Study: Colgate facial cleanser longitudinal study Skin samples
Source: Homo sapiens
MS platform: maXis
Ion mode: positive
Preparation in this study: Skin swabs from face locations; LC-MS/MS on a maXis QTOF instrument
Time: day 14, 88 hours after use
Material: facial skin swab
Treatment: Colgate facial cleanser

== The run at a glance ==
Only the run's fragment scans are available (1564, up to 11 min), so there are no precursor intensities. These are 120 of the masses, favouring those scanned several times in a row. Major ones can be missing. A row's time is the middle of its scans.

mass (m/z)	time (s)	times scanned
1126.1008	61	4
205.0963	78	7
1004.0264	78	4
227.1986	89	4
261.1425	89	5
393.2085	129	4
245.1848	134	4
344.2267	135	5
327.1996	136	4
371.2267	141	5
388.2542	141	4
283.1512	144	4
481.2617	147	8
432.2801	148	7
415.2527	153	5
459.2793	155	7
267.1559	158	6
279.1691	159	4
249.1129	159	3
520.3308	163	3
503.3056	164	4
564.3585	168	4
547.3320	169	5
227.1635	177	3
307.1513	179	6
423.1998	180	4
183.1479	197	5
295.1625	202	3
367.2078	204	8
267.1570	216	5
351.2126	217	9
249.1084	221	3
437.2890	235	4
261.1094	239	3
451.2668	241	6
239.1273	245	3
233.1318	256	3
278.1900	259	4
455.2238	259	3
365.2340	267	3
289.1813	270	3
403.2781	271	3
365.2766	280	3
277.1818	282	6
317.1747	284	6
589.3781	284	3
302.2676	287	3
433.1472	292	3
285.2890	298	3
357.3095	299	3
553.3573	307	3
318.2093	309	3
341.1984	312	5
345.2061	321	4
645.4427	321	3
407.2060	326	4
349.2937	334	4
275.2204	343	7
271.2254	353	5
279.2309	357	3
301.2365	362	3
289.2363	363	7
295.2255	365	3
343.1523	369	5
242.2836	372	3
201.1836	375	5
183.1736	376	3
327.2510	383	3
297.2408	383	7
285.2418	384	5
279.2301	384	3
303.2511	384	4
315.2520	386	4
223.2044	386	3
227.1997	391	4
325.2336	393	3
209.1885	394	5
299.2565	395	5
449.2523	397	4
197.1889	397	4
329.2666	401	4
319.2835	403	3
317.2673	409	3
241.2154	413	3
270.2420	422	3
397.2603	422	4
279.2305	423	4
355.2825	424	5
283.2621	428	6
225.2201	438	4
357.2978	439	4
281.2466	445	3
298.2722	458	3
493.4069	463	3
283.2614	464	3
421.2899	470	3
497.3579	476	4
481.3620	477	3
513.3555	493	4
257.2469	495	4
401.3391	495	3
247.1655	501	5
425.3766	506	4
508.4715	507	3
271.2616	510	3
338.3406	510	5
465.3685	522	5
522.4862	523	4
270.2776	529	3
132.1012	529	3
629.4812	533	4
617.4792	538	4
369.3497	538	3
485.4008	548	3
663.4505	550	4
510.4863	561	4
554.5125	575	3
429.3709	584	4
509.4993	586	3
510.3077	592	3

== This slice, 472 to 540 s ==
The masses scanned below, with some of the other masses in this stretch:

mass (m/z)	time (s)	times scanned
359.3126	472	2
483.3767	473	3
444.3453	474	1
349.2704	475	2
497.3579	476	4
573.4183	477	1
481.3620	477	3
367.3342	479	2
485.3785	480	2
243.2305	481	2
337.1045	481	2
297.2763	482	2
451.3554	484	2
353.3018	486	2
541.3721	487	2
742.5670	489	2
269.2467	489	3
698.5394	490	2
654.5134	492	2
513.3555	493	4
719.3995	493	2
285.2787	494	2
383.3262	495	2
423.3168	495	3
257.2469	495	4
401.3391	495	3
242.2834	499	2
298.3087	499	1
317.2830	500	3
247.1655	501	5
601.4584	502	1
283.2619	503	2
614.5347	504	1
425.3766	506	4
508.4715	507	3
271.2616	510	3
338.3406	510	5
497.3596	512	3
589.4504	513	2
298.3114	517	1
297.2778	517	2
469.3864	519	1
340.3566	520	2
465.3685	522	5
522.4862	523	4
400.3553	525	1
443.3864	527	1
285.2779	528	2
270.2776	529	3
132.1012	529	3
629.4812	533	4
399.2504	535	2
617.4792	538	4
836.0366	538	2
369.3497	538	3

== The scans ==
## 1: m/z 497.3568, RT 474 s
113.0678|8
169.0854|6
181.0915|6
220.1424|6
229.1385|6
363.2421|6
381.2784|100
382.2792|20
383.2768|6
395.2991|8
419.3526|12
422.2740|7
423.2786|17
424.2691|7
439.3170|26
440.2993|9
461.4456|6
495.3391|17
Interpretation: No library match. Formula candidates: C27H49N2O6+ 0.26.

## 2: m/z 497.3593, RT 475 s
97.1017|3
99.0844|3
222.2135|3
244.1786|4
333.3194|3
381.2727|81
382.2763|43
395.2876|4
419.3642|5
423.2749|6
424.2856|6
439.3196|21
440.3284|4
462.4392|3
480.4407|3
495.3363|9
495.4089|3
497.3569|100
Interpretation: Ion formula probably C30H50NaO4+.

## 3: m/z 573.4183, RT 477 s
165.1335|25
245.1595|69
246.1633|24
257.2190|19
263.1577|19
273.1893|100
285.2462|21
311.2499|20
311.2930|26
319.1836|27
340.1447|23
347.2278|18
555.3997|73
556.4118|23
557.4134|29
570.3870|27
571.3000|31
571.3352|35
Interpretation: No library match. Formula: undetermined.

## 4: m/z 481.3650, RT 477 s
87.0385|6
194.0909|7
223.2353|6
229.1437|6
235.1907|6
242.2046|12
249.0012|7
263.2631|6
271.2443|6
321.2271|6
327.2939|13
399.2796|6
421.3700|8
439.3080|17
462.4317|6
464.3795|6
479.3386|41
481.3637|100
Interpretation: Ion formula probably C30H50NaO3+. Another ion of the same compound would help confirm this.

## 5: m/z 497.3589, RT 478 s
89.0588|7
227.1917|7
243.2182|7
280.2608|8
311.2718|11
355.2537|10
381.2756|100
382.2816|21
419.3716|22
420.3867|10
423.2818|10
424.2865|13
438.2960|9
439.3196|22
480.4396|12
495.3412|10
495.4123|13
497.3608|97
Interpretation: Ion formula probably C30H50NaO4+.

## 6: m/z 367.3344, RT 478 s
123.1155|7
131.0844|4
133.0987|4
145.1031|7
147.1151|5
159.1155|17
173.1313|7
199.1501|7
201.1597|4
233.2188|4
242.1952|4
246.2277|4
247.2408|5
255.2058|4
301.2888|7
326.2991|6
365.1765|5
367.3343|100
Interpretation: Ion formula probably C27H43+.

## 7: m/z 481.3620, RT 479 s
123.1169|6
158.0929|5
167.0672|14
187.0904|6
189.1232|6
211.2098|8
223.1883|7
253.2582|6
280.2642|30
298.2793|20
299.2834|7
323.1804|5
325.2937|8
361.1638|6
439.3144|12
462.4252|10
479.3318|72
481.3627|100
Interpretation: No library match. Formula: undetermined. Mass differences fit C3H6 to 439.3144. Fragments with one fitting formula: 123.1169 C9H15+.

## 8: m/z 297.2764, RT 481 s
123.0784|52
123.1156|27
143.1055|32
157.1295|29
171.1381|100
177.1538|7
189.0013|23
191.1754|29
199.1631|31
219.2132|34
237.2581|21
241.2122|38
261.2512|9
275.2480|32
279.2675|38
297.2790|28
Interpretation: The ion is C19H37O2+. This scan alone may not settle the call.

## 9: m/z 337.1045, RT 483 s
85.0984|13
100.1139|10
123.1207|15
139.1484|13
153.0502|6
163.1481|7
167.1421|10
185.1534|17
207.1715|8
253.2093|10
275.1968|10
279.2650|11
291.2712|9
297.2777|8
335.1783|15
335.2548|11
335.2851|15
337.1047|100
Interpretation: Ion formula probably C18H18NaO5+. This scan alone may not settle the call. Much of the strong signal is not assigned to this ion.

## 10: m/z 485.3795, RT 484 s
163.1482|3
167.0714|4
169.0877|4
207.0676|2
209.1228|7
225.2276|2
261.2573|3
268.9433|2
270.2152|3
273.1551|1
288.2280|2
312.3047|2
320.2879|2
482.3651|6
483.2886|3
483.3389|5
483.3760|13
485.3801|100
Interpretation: The ion is C26H54NaO6+. Another ion of the same compound would help confirm this.

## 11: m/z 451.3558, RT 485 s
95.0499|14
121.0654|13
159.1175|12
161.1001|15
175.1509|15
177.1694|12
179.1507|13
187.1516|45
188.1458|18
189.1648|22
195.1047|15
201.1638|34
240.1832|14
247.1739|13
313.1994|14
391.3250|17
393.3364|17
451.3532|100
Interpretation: Fragment formulas: 201.1638 C15H21+, 189.1648 C14H21+. Ion formula probably C31H47O2+.

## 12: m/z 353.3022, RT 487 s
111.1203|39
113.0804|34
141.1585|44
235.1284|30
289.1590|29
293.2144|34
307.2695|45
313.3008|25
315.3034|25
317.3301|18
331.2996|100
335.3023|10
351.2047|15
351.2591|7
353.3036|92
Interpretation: Ion formula probably C22H41O3+. This scan alone may not settle the call. Much of the strong signal is not assigned to this ion.

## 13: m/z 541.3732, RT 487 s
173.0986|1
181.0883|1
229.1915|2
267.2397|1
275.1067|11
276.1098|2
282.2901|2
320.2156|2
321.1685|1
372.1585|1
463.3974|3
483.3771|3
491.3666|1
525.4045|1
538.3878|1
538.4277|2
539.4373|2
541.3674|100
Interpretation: Ion formula probably C28H54NaO8+. This scan alone may not settle the call.

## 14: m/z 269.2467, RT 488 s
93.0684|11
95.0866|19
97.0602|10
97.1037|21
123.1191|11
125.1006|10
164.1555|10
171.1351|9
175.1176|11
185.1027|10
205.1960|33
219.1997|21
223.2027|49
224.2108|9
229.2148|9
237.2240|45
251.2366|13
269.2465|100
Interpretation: Fragment formulas: 251.2366 C17H31O+, 205.1960 C15H25+, 95.0866 C7H11+, 93.0684 C7H9+. The ion is C17H33O2+.

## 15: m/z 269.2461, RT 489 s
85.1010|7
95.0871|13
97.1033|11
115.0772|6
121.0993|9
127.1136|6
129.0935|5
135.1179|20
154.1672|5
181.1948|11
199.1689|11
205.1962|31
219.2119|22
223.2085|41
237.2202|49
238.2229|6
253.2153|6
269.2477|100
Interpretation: A weak lead: FA 16:1 methyl ester, C17H32O2, [M+H]+. This scan alone may not settle the call.

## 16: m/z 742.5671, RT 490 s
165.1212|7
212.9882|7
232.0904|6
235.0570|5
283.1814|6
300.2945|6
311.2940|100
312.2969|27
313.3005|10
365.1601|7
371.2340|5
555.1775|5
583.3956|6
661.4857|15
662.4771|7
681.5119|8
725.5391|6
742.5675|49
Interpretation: [M+NH4]+ of C38H76O12; a weak lead is CCCCCCCCCCCCCCCCCC(=O)OCCOCCOCCOCCOCCOCCOCCOCCOCCOCCO or something close to it. This scan alone may not settle the call.

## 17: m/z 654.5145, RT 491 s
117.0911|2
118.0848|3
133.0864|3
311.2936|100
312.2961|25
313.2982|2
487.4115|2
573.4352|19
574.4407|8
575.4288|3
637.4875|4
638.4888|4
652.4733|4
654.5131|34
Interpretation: [M+NH4]+ of C34H68O10; a weak lead is CCCCCCCCCCCCCCCCCC(=O)OCCOCCOCCOCCOCCOCCOCCOCCO or something close to it.

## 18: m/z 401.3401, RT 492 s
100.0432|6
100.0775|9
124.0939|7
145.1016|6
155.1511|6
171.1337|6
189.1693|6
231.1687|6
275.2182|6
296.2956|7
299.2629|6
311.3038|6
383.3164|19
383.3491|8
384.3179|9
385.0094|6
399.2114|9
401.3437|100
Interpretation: Ion formula probably C27H45O2+. This scan alone may not settle the call.

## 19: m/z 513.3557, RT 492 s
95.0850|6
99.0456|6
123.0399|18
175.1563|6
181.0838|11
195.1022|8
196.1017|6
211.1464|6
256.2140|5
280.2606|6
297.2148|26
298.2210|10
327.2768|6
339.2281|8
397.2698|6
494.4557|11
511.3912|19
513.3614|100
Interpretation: Ion formula probably C32H49O5+. This scan alone may not settle the call.

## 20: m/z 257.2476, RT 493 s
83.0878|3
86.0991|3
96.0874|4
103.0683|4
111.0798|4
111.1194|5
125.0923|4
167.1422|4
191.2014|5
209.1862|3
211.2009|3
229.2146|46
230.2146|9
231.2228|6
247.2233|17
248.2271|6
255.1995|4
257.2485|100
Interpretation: The ion is C16H33O2+. This scan alone may not settle the call.

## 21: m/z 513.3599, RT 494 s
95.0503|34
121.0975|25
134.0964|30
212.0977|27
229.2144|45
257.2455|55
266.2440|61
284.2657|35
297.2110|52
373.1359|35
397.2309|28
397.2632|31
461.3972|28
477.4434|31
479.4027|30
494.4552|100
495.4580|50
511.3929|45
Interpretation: Ion formula probably C32H49O5+. This scan alone may not settle the call.

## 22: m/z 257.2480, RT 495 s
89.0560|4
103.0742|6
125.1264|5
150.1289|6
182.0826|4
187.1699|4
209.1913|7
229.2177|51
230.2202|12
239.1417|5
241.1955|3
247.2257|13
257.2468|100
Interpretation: Fragments: 229.2177 C14H29O2+, 209.1913 C14H25O+, 103.0742 C5H11O2+. [M+H]+ of C16H32O2; a weak lead is Ethyl myristate, CCCCCCCCCCCCCC(=O)OCC or something close to it.

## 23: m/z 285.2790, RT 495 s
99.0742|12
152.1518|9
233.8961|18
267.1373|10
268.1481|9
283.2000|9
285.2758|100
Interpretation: Ion formula probably C18H37O2+.

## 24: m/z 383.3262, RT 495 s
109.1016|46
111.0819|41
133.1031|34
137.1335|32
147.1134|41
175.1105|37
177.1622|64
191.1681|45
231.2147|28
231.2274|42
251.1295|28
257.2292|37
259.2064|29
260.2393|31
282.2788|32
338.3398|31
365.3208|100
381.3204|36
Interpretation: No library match. Formula: undetermined. Fragments with one fitting formula: 137.1335 C10H17+, 109.1016 C8H13+.

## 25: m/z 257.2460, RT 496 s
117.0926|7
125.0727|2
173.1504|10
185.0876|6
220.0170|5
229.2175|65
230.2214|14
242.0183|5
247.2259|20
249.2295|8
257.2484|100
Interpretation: [M+H]+ of C16H32O2; a weak lead is Ethyl myristate, CCCCCCCCCCCCCC(=O)OCC or something close to it. Class: Fatty Acyls. This scan alone may not settle the call.

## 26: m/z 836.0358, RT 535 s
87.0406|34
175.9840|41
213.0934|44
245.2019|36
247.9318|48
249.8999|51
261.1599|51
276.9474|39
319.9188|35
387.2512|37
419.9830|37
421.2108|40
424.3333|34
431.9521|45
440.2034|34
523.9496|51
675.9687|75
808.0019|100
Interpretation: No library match. Formula: undetermined. Mass differences fit C2H4 to 808.0019.

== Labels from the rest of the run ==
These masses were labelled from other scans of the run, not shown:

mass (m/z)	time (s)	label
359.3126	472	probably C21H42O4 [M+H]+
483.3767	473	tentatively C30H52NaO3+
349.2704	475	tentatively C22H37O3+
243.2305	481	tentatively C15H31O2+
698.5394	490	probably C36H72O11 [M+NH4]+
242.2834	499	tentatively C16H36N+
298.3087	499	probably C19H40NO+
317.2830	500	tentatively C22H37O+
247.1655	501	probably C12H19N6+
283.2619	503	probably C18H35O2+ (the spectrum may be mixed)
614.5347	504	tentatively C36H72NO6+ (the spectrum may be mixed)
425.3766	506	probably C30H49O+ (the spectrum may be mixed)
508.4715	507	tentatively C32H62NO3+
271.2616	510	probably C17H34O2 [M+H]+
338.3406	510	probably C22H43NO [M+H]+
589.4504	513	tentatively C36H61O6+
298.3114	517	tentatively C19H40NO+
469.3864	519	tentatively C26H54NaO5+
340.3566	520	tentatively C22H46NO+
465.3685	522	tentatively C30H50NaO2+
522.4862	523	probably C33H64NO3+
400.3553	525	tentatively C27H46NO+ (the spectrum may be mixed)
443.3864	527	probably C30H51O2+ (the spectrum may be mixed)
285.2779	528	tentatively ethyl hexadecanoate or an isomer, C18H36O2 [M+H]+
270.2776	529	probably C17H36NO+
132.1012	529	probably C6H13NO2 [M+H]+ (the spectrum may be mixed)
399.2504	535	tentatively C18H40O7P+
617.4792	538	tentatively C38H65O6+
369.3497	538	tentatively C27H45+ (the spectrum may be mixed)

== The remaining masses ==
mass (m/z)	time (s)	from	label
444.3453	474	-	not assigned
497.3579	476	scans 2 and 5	tentatively C30H50NaO4+
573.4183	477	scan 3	not assigned
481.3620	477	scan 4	tentatively C30H50NaO3+
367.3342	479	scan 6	tentatively C27H43+
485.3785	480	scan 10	probably C26H54NaO6+
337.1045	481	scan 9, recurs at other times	tentatively C18H18NaO5+ (the spectrum may be mixed) (perhaps background, or a peak's tail)
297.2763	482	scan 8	probably C19H37O2+
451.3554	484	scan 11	tentatively C31H47O2+
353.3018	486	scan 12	tentatively C22H41O3+ (the spectrum may be mixed)
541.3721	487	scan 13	tentatively C28H54NaO8+
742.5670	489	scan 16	tentatively CCCCCCCCCCCCCCCCCC(=O)OCCOCCOCCOCCOCCOCCOCCOCCOCCOCCO or an isomer, C38H76O12 [M+NH4]+, usually a lab contaminant
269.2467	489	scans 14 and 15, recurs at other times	tentatively FA 16:1 methyl ester, C17H32O2 [M+H]+ (perhaps background, or a peak's tail)
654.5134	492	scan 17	tentatively CCCCCCCCCCCCCCCCCC(=O)OCCOCCOCCOCCOCCOCCOCCOCCO or an isomer, C34H68O10 [M+NH4]+, usually a lab contaminant
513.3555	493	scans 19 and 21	tentatively C32H49O5+
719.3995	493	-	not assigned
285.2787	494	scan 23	tentatively C18H37O2+
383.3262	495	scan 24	not assigned
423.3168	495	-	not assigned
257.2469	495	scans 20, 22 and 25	tentatively Ethyl myristate or an isomer, C16H32O2 [M+H]+
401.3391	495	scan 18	tentatively C27H45O2+
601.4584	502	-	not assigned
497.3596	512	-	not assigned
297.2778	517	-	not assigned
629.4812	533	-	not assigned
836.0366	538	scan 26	not assigned